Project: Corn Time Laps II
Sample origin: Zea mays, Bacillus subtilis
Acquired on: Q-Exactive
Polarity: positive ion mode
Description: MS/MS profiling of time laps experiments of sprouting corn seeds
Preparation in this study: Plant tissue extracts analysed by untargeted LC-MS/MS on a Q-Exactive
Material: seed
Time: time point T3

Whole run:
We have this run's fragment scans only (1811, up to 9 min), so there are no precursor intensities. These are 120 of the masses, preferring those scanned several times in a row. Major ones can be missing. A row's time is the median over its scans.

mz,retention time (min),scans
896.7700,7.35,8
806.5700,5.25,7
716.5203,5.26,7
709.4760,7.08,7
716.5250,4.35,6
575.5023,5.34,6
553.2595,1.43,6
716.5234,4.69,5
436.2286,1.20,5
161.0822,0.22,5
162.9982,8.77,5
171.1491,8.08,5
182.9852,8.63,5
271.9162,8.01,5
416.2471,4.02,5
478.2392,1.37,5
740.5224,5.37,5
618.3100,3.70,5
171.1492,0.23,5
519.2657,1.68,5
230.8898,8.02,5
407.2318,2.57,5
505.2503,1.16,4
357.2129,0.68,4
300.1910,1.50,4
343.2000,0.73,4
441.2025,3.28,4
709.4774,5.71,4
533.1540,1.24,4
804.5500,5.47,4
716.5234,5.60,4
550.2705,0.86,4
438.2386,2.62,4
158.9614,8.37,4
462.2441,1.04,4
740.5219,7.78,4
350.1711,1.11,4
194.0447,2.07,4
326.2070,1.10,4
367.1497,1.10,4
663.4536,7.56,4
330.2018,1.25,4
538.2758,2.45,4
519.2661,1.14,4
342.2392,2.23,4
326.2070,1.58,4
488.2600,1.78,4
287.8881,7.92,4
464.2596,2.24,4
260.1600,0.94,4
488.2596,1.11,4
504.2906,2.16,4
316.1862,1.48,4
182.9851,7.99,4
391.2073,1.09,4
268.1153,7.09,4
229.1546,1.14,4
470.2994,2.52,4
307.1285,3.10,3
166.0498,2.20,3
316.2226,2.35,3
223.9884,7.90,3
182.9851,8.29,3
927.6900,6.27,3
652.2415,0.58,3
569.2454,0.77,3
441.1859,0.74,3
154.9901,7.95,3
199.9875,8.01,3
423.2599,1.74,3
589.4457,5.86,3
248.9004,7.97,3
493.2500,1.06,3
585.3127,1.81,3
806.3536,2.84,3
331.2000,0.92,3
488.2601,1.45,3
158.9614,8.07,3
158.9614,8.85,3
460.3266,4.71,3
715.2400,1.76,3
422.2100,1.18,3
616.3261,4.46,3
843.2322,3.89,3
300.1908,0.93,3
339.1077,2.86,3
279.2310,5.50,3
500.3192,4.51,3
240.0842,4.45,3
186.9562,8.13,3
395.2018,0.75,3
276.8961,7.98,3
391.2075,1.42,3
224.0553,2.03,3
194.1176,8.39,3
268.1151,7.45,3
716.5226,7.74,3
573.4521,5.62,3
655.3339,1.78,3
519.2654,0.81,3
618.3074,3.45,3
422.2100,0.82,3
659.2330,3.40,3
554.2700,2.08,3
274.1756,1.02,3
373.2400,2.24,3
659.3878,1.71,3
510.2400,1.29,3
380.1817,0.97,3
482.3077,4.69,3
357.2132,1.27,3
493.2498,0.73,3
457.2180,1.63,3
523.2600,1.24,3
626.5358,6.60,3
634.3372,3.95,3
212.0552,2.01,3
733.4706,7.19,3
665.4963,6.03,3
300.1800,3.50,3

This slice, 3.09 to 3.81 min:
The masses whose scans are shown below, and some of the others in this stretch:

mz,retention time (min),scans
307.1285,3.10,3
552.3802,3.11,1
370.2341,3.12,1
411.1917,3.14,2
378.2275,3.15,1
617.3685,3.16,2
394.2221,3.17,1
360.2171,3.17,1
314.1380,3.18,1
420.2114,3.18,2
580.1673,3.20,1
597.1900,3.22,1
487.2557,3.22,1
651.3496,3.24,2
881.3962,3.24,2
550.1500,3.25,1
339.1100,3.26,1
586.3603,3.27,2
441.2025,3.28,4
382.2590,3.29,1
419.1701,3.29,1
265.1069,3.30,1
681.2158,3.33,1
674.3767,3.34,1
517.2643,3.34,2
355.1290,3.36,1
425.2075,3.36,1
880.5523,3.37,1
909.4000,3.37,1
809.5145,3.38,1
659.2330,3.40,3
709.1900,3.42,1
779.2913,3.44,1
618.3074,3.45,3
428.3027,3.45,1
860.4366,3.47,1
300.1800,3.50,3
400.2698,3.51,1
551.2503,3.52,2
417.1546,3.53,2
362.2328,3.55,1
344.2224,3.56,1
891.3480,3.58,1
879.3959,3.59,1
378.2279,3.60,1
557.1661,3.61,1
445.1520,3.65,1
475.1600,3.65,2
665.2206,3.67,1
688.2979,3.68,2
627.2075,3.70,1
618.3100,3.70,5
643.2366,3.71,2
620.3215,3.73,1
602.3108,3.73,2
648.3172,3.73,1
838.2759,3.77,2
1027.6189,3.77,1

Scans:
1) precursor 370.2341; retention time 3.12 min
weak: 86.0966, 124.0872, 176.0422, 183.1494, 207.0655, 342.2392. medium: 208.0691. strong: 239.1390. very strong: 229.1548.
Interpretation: Ion C18H32N3O5+, likely [M+H]+ of C18H31N3O5; structure open. Likely class: Carboxylic acids and derivatives.
Assigned peaks:
239.1390 C12H19N2O3+
229.1548 C11H21N2O3+
183.1494 C10H19N2O+
124.0872 C6H10N3+
86.0966 C5H12N+

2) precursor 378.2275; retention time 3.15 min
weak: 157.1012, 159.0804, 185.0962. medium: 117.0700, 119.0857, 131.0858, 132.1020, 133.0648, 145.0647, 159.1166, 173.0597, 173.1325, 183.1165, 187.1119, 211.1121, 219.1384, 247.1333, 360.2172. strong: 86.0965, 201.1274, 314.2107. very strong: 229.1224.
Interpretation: Ion C21H32NO5+, likely [M+H]+ of C21H31NO5; structure open.
Assigned peaks:
360.2172 C21H30NO4+ (H2O lost)
314.2107 C20H28NO2+ (CH2O2 + H2O lost)
247.1333 C15H19O3+
229.1224 C15H17O2+
219.1384 C14H19O2+
201.1274 C14H17O+
187.1119 C13H15O+
185.0962 C13H13O+
183.1165 C14H15+
173.1325 C13H17+
173.0597 C11H9O2+
159.1166 C12H15+
159.0804 C11H11O+
157.1012 C12H13+
145.0647 C10H9O+
133.0648 C9H9O+
132.1020 C6H14NO2+
131.0858 C10H11+
119.0857 C9H11+
117.0700 C9H9+
86.0965 C5H12N+

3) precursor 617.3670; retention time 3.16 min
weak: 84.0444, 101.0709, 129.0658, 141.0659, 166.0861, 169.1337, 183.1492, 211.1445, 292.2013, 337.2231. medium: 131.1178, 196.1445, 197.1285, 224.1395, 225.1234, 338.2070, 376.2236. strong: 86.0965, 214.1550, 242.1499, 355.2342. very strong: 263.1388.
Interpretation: Ion C31H49N6O7+, likely [M+H]+ of C31H48N6O7; structure open.
Assigned peaks:
376.2236 C20H30N3O4+
355.2342 C17H31N4O4+
338.2070 C17H28N3O4+
292.2013 C16H26N3O2+
263.1388 C14H19N2O3+
242.1499 C11H20N3O3+
225.1234 C11H17N2O3+
224.1395 C11H18N3O2+
214.1550 C10H20N3O2+
197.1285 C10H17N2O2+
196.1445 C10H18N3O+
183.1492 C10H19N2O+
169.1337 C9H17N2O+
141.0659 C6H9N2O2+
131.1178 C6H15N2O+
129.0658 C5H9N2O2+
86.0965 C5H12N+
84.0444 C4H6NO+

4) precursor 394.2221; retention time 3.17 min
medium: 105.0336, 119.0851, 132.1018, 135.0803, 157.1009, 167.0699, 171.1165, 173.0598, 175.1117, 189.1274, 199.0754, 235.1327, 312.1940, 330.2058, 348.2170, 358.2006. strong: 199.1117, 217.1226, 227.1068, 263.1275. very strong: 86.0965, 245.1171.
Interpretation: Ion C21H32NO6+, likely [M+H]+ of C21H31NO6; structure open.
Assigned peaks:
358.2006 C21H28NO4+ (2 H2O lost)
348.2170 C20H30NO4+ (CH2O2 lost)
330.2058 C20H28NO3+ (CH2O2 + H2O lost)
312.1940 C20H26NO2+
263.1275 C15H19O4+
245.1171 C15H17O3+
235.1327 C14H19O3+
217.1226 C14H17O2+
199.1117 C14H15O+
199.0754 C13H11O2+
189.1274 C13H17O+
175.1117 C12H15O+
173.0598 C11H9O2+
171.1165 C13H15+
167.0699 C9H11O3+
157.1009 C12H13+
135.0803 C9H11O+
132.1018 C6H14NO2+
119.0851 C9H11+
105.0336 C7H5O+
86.0965 C5H12N+

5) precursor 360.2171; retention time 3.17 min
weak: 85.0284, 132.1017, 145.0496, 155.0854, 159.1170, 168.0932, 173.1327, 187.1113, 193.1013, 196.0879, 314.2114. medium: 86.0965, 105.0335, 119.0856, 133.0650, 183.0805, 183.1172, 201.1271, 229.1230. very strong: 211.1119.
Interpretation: Elutes with scan 2, and the two masses fit one molecule, C21H31NO5, as [M+H]+ there and [M+H-H2O]+ here. So this ion is probably C21H30NO4+.
Assigned peaks:
314.2114 C20H28NO2+ (CH2O2 lost)
229.1230 C15H17O2+
211.1119 C15H15O+
201.1271 C14H17O+
193.1013 C15H13+
187.1113 C13H15O+
183.1172 C14H15+
183.0805 C13H11O+
173.1327 C13H17+
159.1170 C12H15+
155.0854 C12H11+
145.0496 C6H9O4+
133.0650 C9H9O+
132.1017 C6H14NO2+
119.0856 C9H11+
105.0335 C7H5O+
86.0965 C5H12N+
85.0284 C4H5O2+

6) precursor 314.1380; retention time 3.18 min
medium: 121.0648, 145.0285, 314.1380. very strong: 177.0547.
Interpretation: Neutral formula C18H19NO4 ([M+H]+); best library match feruloyltyramine, SMILES c1cc(O)ccc1CCNC(=O)C=Cc1ccc(O)c(OC)c1.
Assigned peaks:
314.1380 precursor
177.0547 C10H9O3+ feruloyl acylium
145.0285 C9H5O2+
121.0648 C8H9O+

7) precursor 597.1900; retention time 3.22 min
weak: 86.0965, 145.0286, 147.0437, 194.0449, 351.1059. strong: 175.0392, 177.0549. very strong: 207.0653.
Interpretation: Ion C26H33N2O14+, likely [M+NH4]+ of C26H29NO14; structure open.
Assigned peaks:
351.1059 C17H19O8+
207.0653 C11H11O4+
194.0449 C9H8NO4+
177.0549 C10H9O3+
175.0392 C10H7O3+
147.0437 C9H7O2+
145.0286 C9H5O2+
86.0965 C5H12N+

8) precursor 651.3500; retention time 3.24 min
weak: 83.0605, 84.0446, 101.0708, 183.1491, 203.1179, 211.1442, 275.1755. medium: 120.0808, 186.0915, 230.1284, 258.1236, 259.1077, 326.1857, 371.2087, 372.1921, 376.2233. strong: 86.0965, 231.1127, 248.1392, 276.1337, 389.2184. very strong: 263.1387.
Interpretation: Ion C34H47N6O7+, likely [M+H]+ of C34H46N6O7; structure open. Likely class: Polypeptides.
Assigned peaks:
389.2184 C20H29N4O4+
376.2233 C20H30N3O4+
372.1921 C20H26N3O4+
371.2087 C20H27N4O3+
326.1857 C19H24N3O2+
276.1337 C14H18N3O3+
275.1755 C16H23N2O2+
263.1387 C14H19N2O3+
259.1077 C14H15N2O3+
258.1236 C14H16N3O2+
248.1392 C13H18N3O2+
231.1127 C13H15N2O2+
230.1284 C13H16N3O+
211.1442 C11H19N2O2+
203.1179 C12H15N2O+
186.0915 C12H12NO+
183.1491 C10H19N2O+
120.0808 C8H10N+
101.0708 C4H9N2O+
86.0965 C5H12N+
84.0446 C4H6NO+
83.0605 C4H7N2+

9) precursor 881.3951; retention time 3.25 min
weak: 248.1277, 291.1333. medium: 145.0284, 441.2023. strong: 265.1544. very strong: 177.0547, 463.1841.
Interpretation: Composition C48H57N4O12+; not identified further.
Assigned peaks:
441.2023 C24H29N2O6+
291.1333 C15H19N2O4+
265.1544 C14H21N2O3+
248.1277 C14H18NO3+
177.0547 C10H9O3+
145.0284 C9H5O2+

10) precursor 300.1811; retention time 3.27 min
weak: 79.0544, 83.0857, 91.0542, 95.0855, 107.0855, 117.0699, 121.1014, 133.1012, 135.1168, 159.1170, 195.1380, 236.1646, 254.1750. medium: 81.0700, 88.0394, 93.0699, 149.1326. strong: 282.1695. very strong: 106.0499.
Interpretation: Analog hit: FA 11:1 amide of serine | [M+H]+ | delta +27.9949 | +CO. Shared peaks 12, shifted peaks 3. Formula C15H25NO5, [M+H]+. The formula is firmer than the structure.
Assigned peaks:
282.1695 C15H24NO4+ (H2O lost)
254.1750 C14H24NO3+ (CH2O2 lost)
236.1646 C14H22NO2+ (CH2O2 + H2O lost)
195.1380 C12H19O2+
149.1326 C11H17+
121.1014 C9H13+
107.0855 C8H11+
106.0499 C3H8NO3+
95.0855 C7H11+
93.0699 C7H9+
91.0542 C7H7+
88.0394 C3H6NO2+
83.0857 C6H11+
81.0700 C6H9+
79.0544 C6H7+

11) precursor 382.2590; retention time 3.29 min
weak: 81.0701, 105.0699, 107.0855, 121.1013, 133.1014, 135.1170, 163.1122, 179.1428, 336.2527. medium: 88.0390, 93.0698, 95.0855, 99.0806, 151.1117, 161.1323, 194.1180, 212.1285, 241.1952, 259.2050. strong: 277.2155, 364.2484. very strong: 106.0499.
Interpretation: Level 3: related to FA 18:2 amide of serine, with +O -H2 (+13.9793 Da). (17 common, 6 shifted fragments) So [M+H]+ of C21H35NO5. The formula is firmer than the structure.
Assigned peaks:
364.2484 C21H34NO4+ (H2O lost)
277.2155 C18H29O2+
259.2050 C18H27O+
163.1122 C11H15O+
161.1323 C12H17+
151.1117 C10H15O+
135.1170 C10H15+
133.1014 C10H13+
121.1013 C9H13+
107.0855 C8H11+
106.0499 C3H8NO3+
105.0699 C8H9+
95.0855 C7H11+
93.0698 C7H9+
88.0390 C3H6NO2+
81.0701 C6H9+

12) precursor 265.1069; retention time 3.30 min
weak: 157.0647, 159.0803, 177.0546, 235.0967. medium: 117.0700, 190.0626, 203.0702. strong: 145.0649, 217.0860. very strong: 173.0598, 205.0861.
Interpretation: Composition C14H17O5+; not identified further.
Assigned peaks:
235.0967 C13H15O4+ (CH2O lost)
217.0860 C13H13O3+ (CH4O2 lost)
205.0861 C12H13O3+ (C2H4O2 lost)
203.0702 C12H11O3+ (C2H6O2 lost)
190.0626 C11H10O3+•
177.0546 C10H9O3+ (C4H8O2 lost)
173.0598 C11H9O2+ (C3H8O3 lost)
145.0649 C10H9O+
117.0700 C9H9+

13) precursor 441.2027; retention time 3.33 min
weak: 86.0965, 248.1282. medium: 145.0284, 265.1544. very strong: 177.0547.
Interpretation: Formula C24H28N2O6, ion [M+H]+. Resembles Diferuloyl putrescine (c1(C=CC(=O)NCCCCNC(=O)C=Cc2ccc(O)c(OC)c2)ccc(O)c(OC)c1) but not peak for peak; possibly an isomer.
Assigned peaks:
265.1544 C14H21N2O3+
248.1282 C14H18NO3+
177.0547 C10H9O3+
145.0284 C9H5O2+

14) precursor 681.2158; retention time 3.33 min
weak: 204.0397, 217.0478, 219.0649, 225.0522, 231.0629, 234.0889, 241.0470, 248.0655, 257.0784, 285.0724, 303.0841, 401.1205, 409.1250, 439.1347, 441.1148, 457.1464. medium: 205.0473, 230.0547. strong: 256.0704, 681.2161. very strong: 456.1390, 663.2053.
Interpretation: Ion C33H38NaO14+, likely [M+Na]+ of C33H38O14; structure open.
Assigned peaks:
681.2161 precursor
663.2053 C33H36NaO13+ (H2O lost)
457.1464 C22H26NaO9+
441.1148 C21H22NaO9+
439.1347 C22H24NaO8+
409.1250 C21H22NaO7+
401.1205 C19H22NaO8+
303.0841 C14H16NaO6+
285.0724 C14H14NaO5+
257.0784 C13H14NaO4+
256.0704 C13H13NaO4+•
241.0470 C12H10NaO4+
231.0629 C11H12NaO4+
230.0547 C11H11NaO4+•
225.0522 C12H10NaO3+
219.0649 C12H11O4+
217.0478 C10H10NaO4+
205.0473 C9H10NaO4+

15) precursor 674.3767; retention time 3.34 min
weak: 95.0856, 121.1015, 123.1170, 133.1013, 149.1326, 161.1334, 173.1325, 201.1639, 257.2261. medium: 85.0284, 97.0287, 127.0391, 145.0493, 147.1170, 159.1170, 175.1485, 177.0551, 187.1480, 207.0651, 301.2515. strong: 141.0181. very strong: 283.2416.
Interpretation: Ion C33H56NO13+, likely [M+NH4]+ of C33H52O13; structure open.
Assigned peaks:
301.2515 C21H33O+
283.2416 C21H31+
257.2261 C19H29+
207.0651 C11H11O4+
201.1639 C15H21+
187.1480 C14H19+
177.0551 C10H9O3+
175.1485 C13H19+
173.1325 C13H17+
161.1334 C12H17+
159.1170 C12H15+
149.1326 C11H17+
147.1170 C11H15+
145.0493 C6H9O4+
141.0181 C6H5O4+
133.1013 C10H13+
127.0391 C6H7O3+
123.1170 C9H15+
121.1015 C9H13+
97.0287 C5H5O2+
95.0856 C7H11+
85.0284 C4H5O2+

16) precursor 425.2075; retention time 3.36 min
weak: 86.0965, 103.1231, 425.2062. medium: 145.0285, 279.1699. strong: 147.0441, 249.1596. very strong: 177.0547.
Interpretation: Ion C24H29N2O5+, likely [M+H]+ of C24H28N2O5; structure open.
Structure candidates for C24H28N2O5 [M+H]+, most likely first:
COc1cc(C=CC(=O)NCCCCCNC(=O)C=Cc2ccc(O)cc2)ccc1O (in silico) (0.22)
none of these (0.78)
Assigned peaks:
425.2062 precursor
279.1699 C15H23N2O3+
249.1596 C14H21N2O2+
177.0547 C10H9O3+
147.0441 C9H7O2+
145.0285 C9H5O2+

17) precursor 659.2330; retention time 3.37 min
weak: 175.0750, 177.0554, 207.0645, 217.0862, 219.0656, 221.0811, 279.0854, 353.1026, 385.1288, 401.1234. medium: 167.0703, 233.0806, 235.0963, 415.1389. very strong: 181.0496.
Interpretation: Elutes with scan 14, and together they fit one molecule, C33H38O14, as [M+Na]+ there and [M+H]+ here. So this ion is probably C33H39O14+.
Assigned peaks:
415.1389 C22H23O8+
385.1288 C21H21O7+
353.1026 C20H17O6+
279.0854 C14H15O6+
235.0963 C13H15O4+
233.0806 C13H13O4+
221.0811 C12H13O4+
217.0862 C13H13O3+
181.0496 C9H9O4+
177.0554 C10H9O3+
175.0750 C11H11O2+
167.0703 C9H11O3+

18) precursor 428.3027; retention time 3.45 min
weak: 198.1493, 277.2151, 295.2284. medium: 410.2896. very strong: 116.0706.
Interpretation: Low-mass fragments fit 116.0706 C5H10NO2+. Formula: undetermined. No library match. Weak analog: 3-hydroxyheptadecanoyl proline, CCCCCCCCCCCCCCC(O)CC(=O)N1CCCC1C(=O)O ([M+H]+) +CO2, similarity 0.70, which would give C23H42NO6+.

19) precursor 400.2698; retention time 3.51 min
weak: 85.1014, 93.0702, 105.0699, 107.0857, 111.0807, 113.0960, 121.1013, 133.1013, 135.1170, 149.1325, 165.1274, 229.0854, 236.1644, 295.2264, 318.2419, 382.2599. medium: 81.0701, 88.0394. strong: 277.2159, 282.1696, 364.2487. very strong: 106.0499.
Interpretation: Ion C21H38NO6+, likely [M+H]+ of C21H37NO6; structure open.
Assigned peaks:
382.2599 C21H36NO5+ (H2O lost)
364.2487 C21H34NO4+ (2 H2O lost)
318.2419 C20H32NO2+
295.2264 C18H31O3+
282.1696 C15H24NO4+
277.2159 C18H29O2+
236.1644 C14H22NO2+
165.1274 C11H17O+
149.1325 C11H17+
135.1170 C10H15+
133.1013 C10H13+
121.1013 C9H13+
113.0960 C7H13O+
111.0807 C7H11O+
107.0857 C8H11+
106.0499 C3H8NO3+
105.0699 C8H9+
93.0702 C7H9+
88.0394 C3H6NO2+
85.1014 C6H13+
81.0701 C6H9+

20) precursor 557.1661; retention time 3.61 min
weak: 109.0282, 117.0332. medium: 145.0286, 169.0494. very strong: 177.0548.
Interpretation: Composition C28H29O12+; not identified further.
Assigned peaks:
177.0548 C10H9O3+
169.0494 C8H9O4+
145.0286 C9H5O2+
109.0282 C6H5O2+

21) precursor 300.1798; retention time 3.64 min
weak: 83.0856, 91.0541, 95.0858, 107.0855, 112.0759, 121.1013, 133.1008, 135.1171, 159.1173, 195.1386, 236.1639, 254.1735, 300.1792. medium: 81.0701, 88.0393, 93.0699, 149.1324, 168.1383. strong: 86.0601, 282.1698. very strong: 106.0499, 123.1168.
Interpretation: Composition C15H26NO5+; not identified further.
Assigned peaks:
300.1792 precursor
282.1698 C15H24NO4+ (H2O lost)
236.1639 C14H22NO2+ (CH2O2 + H2O lost)
195.1386 C12H19O2+
168.1383 C10H18NO+
149.1324 C11H17+
135.1171 C10H15+
123.1168 C9H15+
112.0759 C6H10NO+
107.0855 C8H11+
106.0499 C3H8NO3+
95.0858 C7H11+
93.0699 C7H9+
88.0393 C3H6NO2+
86.0601 C4H8NO+
81.0701 C6H9+

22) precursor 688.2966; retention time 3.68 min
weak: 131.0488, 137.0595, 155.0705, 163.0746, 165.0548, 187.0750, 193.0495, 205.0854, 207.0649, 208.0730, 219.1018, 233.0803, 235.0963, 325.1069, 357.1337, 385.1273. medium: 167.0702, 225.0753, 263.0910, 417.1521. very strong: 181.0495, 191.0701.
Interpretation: Ion C35H46NO13+, likely [M+NH4]+ of C35H42O13; structure open.
Assigned peaks:
417.1521 C22H25O8+
385.1273 C21H21O7+
357.1337 C20H21O6+
263.0910 C14H15O5+
235.0963 C13H15O4+
233.0803 C13H13O4+
225.0753 C11H13O5+
219.1018 C13H15O3+
207.0649 C11H11O4+
205.0854 C12H13O3+
193.0495 C10H9O4+
191.0701 C11H11O3+
187.0750 C12H11O2+
181.0495 C9H9O4+
167.0702 C9H11O3+
131.0488 C9H7O+

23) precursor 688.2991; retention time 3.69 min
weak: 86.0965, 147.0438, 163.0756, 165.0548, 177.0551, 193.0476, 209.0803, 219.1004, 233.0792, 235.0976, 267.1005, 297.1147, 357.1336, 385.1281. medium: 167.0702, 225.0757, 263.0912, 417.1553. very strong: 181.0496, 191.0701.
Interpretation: Ion C35H46NO13+, likely [M+NH4]+ of C35H42O13; structure open.
Assigned peaks:
417.1553 C22H25O8+
385.1281 C21H21O7+
357.1336 C20H21O6+
263.0912 C14H15O5+
235.0976 C13H15O4+
225.0757 C11H13O5+
219.1004 C13H15O3+
209.0803 C11H13O4+
191.0701 C11H11O3+
181.0496 C9H9O4+
177.0551 C10H9O3+
167.0702 C9H11O3+
165.0548 C9H9O3+
163.0756 C10H11O2+
147.0438 C9H7O2+

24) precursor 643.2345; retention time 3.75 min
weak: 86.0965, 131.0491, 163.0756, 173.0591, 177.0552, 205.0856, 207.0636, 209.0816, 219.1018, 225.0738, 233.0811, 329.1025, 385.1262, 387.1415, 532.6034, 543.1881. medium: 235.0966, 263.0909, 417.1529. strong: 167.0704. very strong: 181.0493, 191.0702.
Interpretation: Tentative: HDPP-syringaresinol (C33H38O13, [M+H]+), COc1cc(C(=O)C(CO)Oc2c(OC)cc(C3OCC4C(c5cc(OC)c(O)c(OC)c5)OCC34)cc2OC)cc(OC)c1O, or a close isomer.
Assigned peaks:
417.1529 C22H25O8+
385.1262 C21H21O7+
263.0909 C14H15O5+
235.0966 C13H15O4+
233.0811 C13H13O4+
219.1018 C13H15O3+
209.0816 C11H13O4+
205.0856 C12H13O3+
191.0702 C11H11O3+
181.0493 C9H9O4+
173.0591 C11H9O2+
167.0704 C9H11O3+
163.0756 C10H11O2+
131.0491 C9H7O+

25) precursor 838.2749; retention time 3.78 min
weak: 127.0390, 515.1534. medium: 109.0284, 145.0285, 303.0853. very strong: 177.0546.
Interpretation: Smiglaside C (Not validated), COc1cc(C=CC(=O)OCC2OC(CO)(OC3OC(COC(C)=O)C(OC(C)=O)C(O)C3OC(C)=O)C(OC(=O)C=Cc3ccc(O)c(OC)c3)C2O)ccc1O or a close isomer (C38H44O20, [M+NH4]+).
Structure candidates for C38H44O20 [M+NH4]+, most likely first:
Smiglaside C (Not validated), COc1cc(C=CC(=O)OCC2OC(CO)(OC3OC(COC(C)=O)C(OC(C)=O)C(O)C3OC(C)=O)C(OC(=O)C=Cc3ccc(O)c(OC)c3)C2O)ccc1O (0.35)
COc1cc(C=CC(=O)OCC2OC(COC(C)=O)(OC3OC(COC(C)=O)C(O)C(O)C3O)C(OC(=O)C=Cc3ccc(O)c(OC)c3)C2OC(C)=O)ccc1O (0.03)
none of these (0.62)
Assigned peaks:
515.1534 C26H27O11+
303.0853 C16H15O6+
177.0546 C10H9O3+
145.0285 C9H5O2+
127.0390 C6H7O3+
109.0284 C6H5O2+

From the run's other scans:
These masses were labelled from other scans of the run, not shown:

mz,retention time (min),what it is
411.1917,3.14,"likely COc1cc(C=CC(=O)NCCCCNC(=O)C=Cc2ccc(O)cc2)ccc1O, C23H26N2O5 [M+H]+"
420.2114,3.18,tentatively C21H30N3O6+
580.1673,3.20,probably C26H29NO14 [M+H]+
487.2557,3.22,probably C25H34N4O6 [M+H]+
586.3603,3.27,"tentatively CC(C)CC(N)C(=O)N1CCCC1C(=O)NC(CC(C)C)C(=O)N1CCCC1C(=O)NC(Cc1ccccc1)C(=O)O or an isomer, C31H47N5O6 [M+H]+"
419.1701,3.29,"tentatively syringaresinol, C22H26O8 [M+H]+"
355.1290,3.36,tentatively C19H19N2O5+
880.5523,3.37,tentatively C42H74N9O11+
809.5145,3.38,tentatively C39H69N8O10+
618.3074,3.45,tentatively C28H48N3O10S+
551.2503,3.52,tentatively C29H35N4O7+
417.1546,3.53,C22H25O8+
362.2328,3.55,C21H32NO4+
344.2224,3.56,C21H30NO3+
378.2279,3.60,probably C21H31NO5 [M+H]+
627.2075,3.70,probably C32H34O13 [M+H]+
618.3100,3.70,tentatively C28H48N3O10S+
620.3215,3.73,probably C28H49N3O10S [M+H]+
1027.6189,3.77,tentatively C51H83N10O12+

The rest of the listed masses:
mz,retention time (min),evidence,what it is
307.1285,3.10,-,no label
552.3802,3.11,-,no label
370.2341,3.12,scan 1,probably C18H31N3O5 [M+H]+
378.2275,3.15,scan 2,probably C21H31NO5 [M+H]+
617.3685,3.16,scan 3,probably C31H48N6O7 [M+H]+
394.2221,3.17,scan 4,probably C21H31NO6 [M+H]+
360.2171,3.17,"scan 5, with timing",probably [M+H-H2O]+ of the molecule that gives 378.2275 (C21H31NO5)
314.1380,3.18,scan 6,"putatively feruloyltyramine, C18H19NO4 [M+H]+"
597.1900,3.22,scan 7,probably C26H29NO14 [M+NH4]+
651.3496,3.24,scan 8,probably C34H46N6O7 [M+H]+
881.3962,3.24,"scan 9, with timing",probably [2M+H]+ of the molecule that gives 441.2025 (tentatively Diferuloyl putrescine or an isomer)
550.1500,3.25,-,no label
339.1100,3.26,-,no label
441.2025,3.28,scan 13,"tentatively Diferuloyl putrescine or an isomer, C24H28N2O6 [M+H]+"
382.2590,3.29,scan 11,probably C21H35NO5 [M+H]+
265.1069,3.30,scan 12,C14H17O5+
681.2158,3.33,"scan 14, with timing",probably [M+Na]+ of the molecule that gives 659.2330 (C33H38O14)
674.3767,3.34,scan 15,probably C33H52O13 [M+NH4]+
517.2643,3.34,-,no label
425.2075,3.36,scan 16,probably C24H28N2O5 [M+H]+
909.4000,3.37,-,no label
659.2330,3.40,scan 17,probably C33H38O14 [M+H]+
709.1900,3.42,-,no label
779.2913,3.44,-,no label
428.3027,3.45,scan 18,no label
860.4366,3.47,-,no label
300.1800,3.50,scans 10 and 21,probably C15H25NO5 [M+H]+
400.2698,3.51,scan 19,probably C21H37NO6 [M+H]+
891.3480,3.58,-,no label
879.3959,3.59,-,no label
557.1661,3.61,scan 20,C28H29O12+
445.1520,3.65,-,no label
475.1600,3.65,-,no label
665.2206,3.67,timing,probably [M+Na]+ of the molecule that gives 643.2366 (tentatively HDPP-syringaresinol or an isomer)
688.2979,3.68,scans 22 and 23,probably C35H42O13 [M+NH4]+
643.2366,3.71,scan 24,"tentatively HDPP-syringaresinol or an isomer, C33H38O13 [M+H]+"
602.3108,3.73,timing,probably [M+H-H2O]+ of the molecule that gives 620.3215 (C28H49N3O10S)
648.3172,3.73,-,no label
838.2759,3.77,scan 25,"Smiglaside C (Not validated) or an isomer, C38H44O20 [M+NH4]+"

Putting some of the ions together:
- At 3.15 min, 2 masses probably come from one molecule, C21H31NO5: 378.2275 [M+H]+ and 360.2171 [M+H-H2O]+.
- At 3.28 min, 2 masses probably come from one molecule, tentatively Diferuloyl putrescine or an isomer (C24H28N2O6): 441.2025 [M+H]+ and 881.3962 [2M+H]+.
- At 3.40 min, 2 masses probably come from one molecule, C33H38O14: 659.2330 [M+H]+ and 681.2158 [M+Na]+.
- At 3.71 min, 2 masses probably come from one molecule, tentatively HDPP-syringaresinol or an isomer (C33H38O13): 643.2366 [M+H]+ and 665.2206 [M+Na]+.
- At 3.73 min, 2 masses probably come from one molecule, C28H49N3O10S: 620.3215 [M+H]+ and 602.3108 [M+H-H2O]+.